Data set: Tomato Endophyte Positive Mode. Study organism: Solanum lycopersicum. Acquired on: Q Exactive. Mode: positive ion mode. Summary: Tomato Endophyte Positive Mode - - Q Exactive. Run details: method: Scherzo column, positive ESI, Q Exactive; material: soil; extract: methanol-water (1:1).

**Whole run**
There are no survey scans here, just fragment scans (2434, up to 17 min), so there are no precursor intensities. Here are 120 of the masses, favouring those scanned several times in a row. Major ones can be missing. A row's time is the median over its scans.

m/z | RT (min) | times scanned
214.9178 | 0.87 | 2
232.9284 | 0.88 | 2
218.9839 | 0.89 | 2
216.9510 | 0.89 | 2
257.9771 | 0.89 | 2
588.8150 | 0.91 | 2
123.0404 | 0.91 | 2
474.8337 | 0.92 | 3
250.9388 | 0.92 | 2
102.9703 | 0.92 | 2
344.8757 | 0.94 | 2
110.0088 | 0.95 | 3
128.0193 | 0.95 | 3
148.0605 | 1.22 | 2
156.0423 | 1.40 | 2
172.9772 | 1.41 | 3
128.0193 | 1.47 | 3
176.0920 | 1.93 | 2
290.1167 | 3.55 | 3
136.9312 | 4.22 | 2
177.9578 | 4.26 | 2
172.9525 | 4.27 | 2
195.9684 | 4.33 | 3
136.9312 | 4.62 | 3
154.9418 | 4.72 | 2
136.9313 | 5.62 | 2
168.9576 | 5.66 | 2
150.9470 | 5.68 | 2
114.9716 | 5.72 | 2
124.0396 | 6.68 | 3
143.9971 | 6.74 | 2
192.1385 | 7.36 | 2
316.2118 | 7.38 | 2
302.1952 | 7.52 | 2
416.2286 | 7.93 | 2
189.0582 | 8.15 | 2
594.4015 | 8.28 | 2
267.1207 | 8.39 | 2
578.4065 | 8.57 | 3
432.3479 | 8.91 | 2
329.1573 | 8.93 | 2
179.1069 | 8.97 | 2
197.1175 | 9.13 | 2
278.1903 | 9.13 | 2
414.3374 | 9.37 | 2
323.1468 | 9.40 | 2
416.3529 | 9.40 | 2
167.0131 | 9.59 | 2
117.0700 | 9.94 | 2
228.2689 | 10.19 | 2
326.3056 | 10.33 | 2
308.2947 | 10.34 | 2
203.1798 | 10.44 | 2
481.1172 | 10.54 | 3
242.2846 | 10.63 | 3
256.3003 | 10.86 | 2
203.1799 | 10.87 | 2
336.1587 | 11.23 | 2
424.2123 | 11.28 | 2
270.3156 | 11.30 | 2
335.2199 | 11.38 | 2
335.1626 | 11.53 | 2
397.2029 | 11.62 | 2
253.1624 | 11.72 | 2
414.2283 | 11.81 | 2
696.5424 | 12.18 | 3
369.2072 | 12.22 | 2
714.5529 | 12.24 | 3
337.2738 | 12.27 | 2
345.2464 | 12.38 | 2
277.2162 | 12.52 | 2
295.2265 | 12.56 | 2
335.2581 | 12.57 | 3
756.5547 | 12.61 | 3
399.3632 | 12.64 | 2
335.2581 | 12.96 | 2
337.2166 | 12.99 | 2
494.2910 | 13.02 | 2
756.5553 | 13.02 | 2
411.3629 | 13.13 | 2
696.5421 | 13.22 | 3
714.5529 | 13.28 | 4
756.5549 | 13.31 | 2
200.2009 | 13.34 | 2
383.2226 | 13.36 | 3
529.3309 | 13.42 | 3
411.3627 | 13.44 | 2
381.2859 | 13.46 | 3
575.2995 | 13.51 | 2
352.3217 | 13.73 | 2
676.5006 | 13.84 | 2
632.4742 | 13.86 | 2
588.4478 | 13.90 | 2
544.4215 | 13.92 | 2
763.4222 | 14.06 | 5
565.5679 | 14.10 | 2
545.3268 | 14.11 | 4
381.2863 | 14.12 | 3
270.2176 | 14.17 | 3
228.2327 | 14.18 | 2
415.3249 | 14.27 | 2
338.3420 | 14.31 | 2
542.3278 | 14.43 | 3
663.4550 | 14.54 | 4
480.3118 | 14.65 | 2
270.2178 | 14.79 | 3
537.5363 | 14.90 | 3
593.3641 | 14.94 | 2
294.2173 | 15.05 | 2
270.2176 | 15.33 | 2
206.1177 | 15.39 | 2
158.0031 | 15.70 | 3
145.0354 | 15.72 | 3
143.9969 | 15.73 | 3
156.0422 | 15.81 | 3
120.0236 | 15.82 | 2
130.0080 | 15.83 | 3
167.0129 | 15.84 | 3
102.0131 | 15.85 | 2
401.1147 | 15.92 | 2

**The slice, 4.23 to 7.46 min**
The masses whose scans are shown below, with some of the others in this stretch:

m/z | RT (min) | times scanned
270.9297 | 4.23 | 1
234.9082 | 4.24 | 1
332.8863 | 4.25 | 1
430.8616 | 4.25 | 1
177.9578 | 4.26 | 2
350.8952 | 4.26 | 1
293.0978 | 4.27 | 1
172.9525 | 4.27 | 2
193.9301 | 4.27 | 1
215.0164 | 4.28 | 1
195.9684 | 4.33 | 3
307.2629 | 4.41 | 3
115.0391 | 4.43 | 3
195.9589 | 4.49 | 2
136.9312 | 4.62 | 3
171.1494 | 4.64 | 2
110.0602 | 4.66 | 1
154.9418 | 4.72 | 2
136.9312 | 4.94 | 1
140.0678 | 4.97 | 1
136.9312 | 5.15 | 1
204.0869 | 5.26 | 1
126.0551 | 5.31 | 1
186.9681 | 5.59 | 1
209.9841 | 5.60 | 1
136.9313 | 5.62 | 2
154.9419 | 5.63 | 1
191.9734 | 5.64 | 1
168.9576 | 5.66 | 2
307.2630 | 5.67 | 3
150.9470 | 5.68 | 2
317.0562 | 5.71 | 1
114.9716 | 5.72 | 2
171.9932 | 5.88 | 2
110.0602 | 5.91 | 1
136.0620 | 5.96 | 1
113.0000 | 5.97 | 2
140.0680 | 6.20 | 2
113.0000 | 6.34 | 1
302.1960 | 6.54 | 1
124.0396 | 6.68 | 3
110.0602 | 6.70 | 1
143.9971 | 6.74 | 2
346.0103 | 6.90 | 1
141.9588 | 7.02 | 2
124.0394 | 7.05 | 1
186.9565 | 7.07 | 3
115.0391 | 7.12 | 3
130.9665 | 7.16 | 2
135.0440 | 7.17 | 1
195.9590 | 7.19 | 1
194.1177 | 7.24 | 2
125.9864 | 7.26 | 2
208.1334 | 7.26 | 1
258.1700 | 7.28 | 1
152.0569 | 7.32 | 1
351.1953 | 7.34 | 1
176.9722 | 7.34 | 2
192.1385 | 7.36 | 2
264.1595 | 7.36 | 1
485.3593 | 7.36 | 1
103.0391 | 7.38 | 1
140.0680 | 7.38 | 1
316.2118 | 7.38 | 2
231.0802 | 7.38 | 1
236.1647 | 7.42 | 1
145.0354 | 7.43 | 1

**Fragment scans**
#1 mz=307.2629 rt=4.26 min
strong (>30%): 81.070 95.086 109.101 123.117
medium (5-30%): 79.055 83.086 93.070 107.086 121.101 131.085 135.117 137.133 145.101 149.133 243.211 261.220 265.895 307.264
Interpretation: Ion C20H35O2+, likely [M+H]+ of C20H34O2; structure open.
Annotated peaks: 307.264 = C20H35O2+ (precursor); 243.211 = C18H27+; 149.133 = C11H17+ (C9H18O2 lost); 145.101 = C11H13+; 137.133 = C10H17+ (C10H18O2 lost); 135.117 = C10H15+ (C10H20O2 lost); 131.085 = C10H11+; 123.117 = C9H15+ (C11H20O2 lost); 121.101 = C9H13+ (C11H22O2 lost); 109.101 = C8H13+ (C12H22O2 lost); 107.086 = C8H11+; 95.086 = C7H11+; 93.070 = C7H9+; 83.086 = C6H11+; 81.070 = C6H9+; 79.055 = C6H7+

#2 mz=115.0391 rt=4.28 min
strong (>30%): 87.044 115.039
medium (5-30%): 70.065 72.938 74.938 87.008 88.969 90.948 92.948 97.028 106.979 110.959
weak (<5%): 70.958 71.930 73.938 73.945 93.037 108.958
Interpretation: Precursor loses H2O to 97.028, CO to 87.044, C2H4 to 87.008. Low-mass fragments fit 87.044 C4H7O2+, 87.008 C3H3O3+. No formula scored well. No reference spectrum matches.

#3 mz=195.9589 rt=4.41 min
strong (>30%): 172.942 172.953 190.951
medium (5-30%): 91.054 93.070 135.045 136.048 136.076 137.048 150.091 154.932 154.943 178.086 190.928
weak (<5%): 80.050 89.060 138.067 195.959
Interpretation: No formula scored well. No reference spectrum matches.

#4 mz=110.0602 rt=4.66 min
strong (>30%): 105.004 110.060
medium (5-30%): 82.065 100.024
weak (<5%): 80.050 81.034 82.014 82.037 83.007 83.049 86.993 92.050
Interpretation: The ion is C6H8NO+.

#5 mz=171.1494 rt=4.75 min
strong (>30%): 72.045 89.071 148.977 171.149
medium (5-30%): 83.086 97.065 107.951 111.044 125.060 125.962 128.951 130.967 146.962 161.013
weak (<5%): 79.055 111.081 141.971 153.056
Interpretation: [M+H]+ of C9H18N2O; a weak lead is 3-Cyclohexyl-1,1-dimethylurea, CN(C)C(=O)NC1CCCCC1 or something close to it.
Annotated peaks: 171.149 = C9H19N2O+ (precursor); 97.065 = C6H9O+ (C3H10N2 lost); 89.071 = C3H9N2O+ (C6H10 lost); 83.086 = C6H11+ (C3H8N2O lost); 79.055 = C6H7+; 72.045 = C3H6NO+ (C6H13N lost)
Chance of each structure for C9H18N2O [M+H]+: 0.23 3-Cyclohexyl-1,1-dimethylurea, CN(C)C(=O)NC1CCCCC1; 0.77 something else

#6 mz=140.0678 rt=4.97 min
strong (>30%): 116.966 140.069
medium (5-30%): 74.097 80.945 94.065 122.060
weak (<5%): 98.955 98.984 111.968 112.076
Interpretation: Reads as inorganic or metal-containing ion. This scan alone may not settle the call.

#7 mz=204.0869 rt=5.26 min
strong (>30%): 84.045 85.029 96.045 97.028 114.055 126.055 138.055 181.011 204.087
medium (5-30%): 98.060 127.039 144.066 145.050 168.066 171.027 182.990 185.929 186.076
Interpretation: [M+H-H2O]+ of C8H15NO6; probably N-acetylglucosamine, CC(=O)NC1C(O)OC(CO)C(O)C1O or a near isomer. Likely class: Organooxygen compounds.
Annotated peaks: 204.087 = C8H14NO5+ (precursor); 186.076 = C8H12NO4+ (H2O lost); 168.066 = C8H10NO3+ (2 H2O lost); 145.050 = C6H9O4+ (C2H5NO lost); 144.066 = C6H10NO3+ (C2H4O2 lost); 138.055 = C7H8NO2+; 127.039 = C6H7O3+ (C2H7NO2 lost); 126.055 = C6H8NO2+ (C2H6O3 lost); 114.055 = C5H8NO2+ (C3H6O3 lost); 98.060 = C5H8NO+ (C3H6O4 lost); 97.028 = C5H5O2+ (C3H9NO3 lost); 96.045 = C5H6NO+ (C3H8O4 lost); 85.029 = C4H5O2+ (C4H9NO3 lost); 84.045 = C4H6NO+ (C4H8O4 lost)
Chance of each structure: 0.38 N-acetylglucosamine, CC(=O)NC1C(O)OC(CO)C(O)C1O as [M+H-H2O]+; 0.08 N-Acetyl-D-Mannosamine, CC(=O)NC(C=O)C(O)C(O)C(O)CO as [M+H-H2O]+; 0.05 CC1=NC2C(O1)OC(CO)C(O)C2O as [M+H]+; 0.03 CC(=O)NC1C(O)C(O)OC(CO)C1O as [M+H-H2O]+; 0.46 something else

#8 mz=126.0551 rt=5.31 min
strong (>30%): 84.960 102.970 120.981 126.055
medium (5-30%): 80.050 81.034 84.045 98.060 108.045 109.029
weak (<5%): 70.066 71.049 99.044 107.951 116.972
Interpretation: The ion is C6H8NO2+. Possibly formed in the source. Much of the strong signal is not assigned to this ion.

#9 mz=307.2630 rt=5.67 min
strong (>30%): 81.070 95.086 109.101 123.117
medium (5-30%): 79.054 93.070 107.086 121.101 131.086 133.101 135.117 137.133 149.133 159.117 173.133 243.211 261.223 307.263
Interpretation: Ion C20H35O2+, likely [M+H]+ of C20H34O2; structure open.
Annotated peaks: 307.263 = C20H35O2+ (precursor); 261.223 = C18H29O+ (C2H6O lost); 243.211 = C18H27+; 159.117 = C12H15+; 149.133 = C11H17+ (C9H18O2 lost); 137.133 = C10H17+ (C10H18O2 lost); 135.117 = C10H15+ (C10H20O2 lost); 133.101 = C10H13+ (C10H22O2 lost); 131.086 = C10H11+; 123.117 = C9H15+ (C11H20O2 lost); 121.101 = C9H13+ (C11H22O2 lost); 109.101 = C8H13+ (C12H22O2 lost); 107.086 = C8H11+; 95.086 = C7H11+; 93.070 = C7H9+; 81.070 = C6H9+; 79.054 = C6H7+

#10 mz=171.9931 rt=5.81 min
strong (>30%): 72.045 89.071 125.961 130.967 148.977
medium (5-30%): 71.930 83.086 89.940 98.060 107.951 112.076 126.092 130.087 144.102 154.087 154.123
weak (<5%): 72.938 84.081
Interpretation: Likely iron adduct ion: FeC4H8N2O2+.

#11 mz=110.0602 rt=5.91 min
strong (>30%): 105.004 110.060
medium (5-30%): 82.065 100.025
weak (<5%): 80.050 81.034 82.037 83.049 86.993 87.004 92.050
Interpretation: The ion is C6H8NO+.

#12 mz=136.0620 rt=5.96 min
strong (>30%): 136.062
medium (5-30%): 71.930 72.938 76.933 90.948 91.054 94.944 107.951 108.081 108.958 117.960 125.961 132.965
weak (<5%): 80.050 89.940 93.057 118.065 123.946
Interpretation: Tentative composition C5H6N5+.

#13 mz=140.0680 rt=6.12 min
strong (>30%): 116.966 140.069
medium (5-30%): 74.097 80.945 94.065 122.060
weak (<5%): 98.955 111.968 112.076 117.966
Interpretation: Reads as inorganic or metal-containing ion. This scan alone may not settle the call.

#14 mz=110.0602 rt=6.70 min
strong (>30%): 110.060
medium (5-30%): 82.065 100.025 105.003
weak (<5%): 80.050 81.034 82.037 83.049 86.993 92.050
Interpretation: The ion is C6H8NO+.

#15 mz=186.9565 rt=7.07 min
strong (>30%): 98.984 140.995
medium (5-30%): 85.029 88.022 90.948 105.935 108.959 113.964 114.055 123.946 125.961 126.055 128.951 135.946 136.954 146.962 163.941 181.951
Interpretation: Reads as inorganic or metal-containing ion.

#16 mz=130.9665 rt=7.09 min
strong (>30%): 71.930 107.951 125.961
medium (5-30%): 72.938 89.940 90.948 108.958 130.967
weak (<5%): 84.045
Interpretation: Reads as inorganic or metal-containing ion.

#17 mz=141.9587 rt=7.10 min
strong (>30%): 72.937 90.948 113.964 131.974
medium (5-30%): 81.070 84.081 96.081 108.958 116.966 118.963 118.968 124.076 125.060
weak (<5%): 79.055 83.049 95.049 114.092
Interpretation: Reads as inorganic or metal-containing ion.

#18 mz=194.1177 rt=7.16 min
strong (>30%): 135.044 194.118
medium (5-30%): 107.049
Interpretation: The ion is C11H16NO2+.
Annotated peaks: 194.118 = C11H16NO2+ (precursor); 135.044 = C8H7O2+ (C3H9N lost); 107.049 = C7H7O+ (C4H9NO lost)

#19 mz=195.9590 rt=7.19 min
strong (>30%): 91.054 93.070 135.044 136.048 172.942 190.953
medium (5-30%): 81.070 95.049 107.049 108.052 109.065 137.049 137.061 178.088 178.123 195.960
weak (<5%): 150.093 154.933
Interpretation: No formula scored well. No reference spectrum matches.

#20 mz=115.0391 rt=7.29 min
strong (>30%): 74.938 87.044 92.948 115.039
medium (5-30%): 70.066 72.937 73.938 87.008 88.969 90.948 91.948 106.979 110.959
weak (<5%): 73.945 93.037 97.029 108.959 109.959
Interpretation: Precursor loses H2O to 97.029, CO to 87.044, C2H4 to 87.008. Low-mass fragments fit 97.029 C5H5O2+, 87.044 C4H7O2+, 87.008 C3H3O3+. No formula scored well. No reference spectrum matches.

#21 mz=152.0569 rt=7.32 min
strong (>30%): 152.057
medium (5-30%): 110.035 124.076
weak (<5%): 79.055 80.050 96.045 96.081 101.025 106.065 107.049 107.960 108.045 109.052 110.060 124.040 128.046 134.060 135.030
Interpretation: The ion is C5H6N5O+.

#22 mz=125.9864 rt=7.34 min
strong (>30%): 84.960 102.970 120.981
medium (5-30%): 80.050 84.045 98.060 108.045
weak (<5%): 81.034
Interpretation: Likely calcium adduct ion: CaC3H4NO2+.

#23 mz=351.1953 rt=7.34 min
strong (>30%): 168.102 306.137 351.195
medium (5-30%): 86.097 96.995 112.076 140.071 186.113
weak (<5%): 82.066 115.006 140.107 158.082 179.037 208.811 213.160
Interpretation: Precursor loses C2H7N to 306.137. Low-mass fragments fit 86.097 C5H12N+. Commonly read as 86.097 (leucine or isoleucine immonium), though other structures fit. Tentative formulas, best first: C15H31N2O5S+ 0.15. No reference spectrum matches.

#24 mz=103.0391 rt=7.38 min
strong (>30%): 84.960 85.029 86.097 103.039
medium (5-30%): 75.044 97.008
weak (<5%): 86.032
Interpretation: Precursor loses H2O to 85.029. Low-mass fragments fit 85.029 C4H5O2+, 75.044 C3H7O2+. No formula scored well. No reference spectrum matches.

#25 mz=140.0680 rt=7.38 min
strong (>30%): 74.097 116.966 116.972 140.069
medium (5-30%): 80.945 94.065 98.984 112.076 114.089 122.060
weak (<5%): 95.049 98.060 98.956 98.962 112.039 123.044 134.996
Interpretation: No formula scored well. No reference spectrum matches.

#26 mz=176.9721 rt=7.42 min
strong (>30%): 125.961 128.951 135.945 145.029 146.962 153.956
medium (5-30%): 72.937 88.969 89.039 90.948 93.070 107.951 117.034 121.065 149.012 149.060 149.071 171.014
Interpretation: Reads as inorganic or metal-containing ion.

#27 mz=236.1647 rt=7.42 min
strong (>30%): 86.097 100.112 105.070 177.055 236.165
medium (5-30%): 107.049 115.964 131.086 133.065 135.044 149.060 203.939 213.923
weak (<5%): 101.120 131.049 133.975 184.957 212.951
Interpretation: Tentative composition C14H22NO2+.
Annotated peaks: 236.165 = C14H22NO2+ (precursor); 149.060 = C9H9O2+ (C5H13N lost); 135.044 = C8H7O2+ (C6H15N lost); 133.065 = C9H9O+ (C5H13NO lost); 131.086 = C10H11+ (C4H11NO2 lost); 107.049 = C7H7O+ (C7H15NO lost); 105.070 = C8H9+ (C6H13NO2 lost); 100.112 = C6H14N+ (C8H8O2 lost); 86.097 = C5H12N+ (C9H10O2 lost)
Chance of each structure for C14H22NO2 [M]+: 0.10 (4-carboxyphenyl)methyl-triethylazanium, CC[N+](CC)(CC)Cc1ccc(C(=O)O)cc1; 0.07 [carboxy(phenyl)methyl]-triethylazanium, CC[N+](CC)(CC)C(C(=O)O)c1ccccc1; 0.83 something else

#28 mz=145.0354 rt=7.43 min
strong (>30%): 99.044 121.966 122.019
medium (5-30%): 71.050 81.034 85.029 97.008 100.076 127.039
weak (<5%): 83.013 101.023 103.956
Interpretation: Low-mass fragments fit 85.029 C4H5O2+, 71.050 C4H7O+. No formula scored well. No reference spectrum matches.

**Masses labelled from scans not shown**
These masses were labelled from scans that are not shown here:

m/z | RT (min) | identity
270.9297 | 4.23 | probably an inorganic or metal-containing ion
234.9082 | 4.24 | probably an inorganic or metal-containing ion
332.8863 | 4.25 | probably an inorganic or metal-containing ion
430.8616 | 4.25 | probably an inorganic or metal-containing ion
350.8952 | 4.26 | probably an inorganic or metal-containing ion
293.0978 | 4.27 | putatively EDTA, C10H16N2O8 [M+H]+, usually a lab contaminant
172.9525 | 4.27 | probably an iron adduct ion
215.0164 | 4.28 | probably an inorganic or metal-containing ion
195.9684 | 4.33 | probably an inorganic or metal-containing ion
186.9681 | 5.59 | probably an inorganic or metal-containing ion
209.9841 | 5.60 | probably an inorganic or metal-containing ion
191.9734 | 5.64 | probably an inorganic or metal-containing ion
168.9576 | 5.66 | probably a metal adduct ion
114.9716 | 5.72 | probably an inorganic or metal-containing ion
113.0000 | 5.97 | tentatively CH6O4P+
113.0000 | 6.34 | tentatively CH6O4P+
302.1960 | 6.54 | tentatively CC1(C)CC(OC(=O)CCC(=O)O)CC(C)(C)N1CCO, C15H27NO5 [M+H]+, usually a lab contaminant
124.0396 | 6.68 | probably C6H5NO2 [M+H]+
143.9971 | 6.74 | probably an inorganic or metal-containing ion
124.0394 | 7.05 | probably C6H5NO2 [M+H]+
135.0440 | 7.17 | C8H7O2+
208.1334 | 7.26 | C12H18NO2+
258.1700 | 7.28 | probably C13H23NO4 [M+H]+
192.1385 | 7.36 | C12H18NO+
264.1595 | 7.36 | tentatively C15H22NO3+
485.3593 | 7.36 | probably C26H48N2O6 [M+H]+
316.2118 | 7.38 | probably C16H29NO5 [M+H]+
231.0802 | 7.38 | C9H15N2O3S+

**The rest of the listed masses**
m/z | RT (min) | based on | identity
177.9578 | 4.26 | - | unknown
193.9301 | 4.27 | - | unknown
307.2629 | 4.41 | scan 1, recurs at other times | probably C20H34O2 [M+H]+ (perhaps background, or a peak's tail)
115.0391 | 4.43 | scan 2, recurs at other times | unknown (perhaps background, or a peak's tail)
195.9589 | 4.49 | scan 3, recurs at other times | unknown (perhaps background, or a peak's tail)
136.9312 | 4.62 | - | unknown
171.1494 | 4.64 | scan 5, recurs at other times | tentatively 3-Cyclohexyl-1,1-dimethylurea or an isomer, C9H18N2O [M+H]+ (perhaps background, or a peak's tail)
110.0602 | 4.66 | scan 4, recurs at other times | probably C6H8NO+ (perhaps background, or a peak's tail)
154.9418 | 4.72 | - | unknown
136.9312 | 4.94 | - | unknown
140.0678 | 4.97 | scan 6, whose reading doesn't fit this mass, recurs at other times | unknown (perhaps background, or a peak's tail)
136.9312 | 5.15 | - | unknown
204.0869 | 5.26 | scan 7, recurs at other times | likely N-acetylglucosamine or an isomer, C8H15NO6 [M+H-H2O]+ (perhaps background, or a peak's tail)
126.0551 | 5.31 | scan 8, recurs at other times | probably C6H8NO2+ (the spectrum may be mixed) (perhaps background, or a peak's tail)
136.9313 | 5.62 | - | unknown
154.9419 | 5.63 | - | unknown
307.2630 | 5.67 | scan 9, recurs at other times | probably C20H34O2 [M+H]+ (perhaps background, or a peak's tail)
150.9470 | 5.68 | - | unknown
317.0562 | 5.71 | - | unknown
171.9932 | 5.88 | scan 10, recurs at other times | probably an iron adduct ion (perhaps background, or a peak's tail)
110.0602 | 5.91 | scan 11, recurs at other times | probably C6H8NO+ (perhaps background, or a peak's tail)
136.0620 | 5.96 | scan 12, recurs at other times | tentatively C5H6N5+ (perhaps background, or a peak's tail)
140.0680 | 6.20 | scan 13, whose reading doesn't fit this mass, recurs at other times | unknown (perhaps background, or a peak's tail)
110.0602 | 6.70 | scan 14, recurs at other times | probably C6H8NO+ (perhaps background, or a peak's tail)
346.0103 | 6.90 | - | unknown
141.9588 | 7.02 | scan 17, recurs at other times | probably an inorganic or metal-containing ion (perhaps background, or a peak's tail)
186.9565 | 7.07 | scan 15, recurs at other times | probably an inorganic or metal-containing ion (perhaps background, or a peak's tail)
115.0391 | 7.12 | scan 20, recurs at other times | unknown (perhaps background, or a peak's tail)
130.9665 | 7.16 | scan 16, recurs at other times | probably an inorganic or metal-containing ion (perhaps background, or a peak's tail)
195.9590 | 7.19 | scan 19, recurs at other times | unknown (perhaps background, or a peak's tail)
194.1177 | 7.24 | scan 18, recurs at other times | C11H16NO2+ (perhaps background, or a peak's tail)
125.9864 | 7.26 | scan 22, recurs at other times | probably a calcium adduct ion (perhaps background, or a peak's tail)
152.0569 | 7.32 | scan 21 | probably C5H6N5O+
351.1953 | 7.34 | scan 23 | unknown
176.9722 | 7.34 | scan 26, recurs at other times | probably an inorganic or metal-containing ion (perhaps background, or a peak's tail)
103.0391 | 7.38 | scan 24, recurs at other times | unknown (perhaps background, or a peak's tail)
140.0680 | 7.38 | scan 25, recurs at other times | unknown (perhaps background, or a peak's tail)
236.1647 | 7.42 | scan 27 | tentatively C14H22NO2+
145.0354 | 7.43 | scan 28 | unknown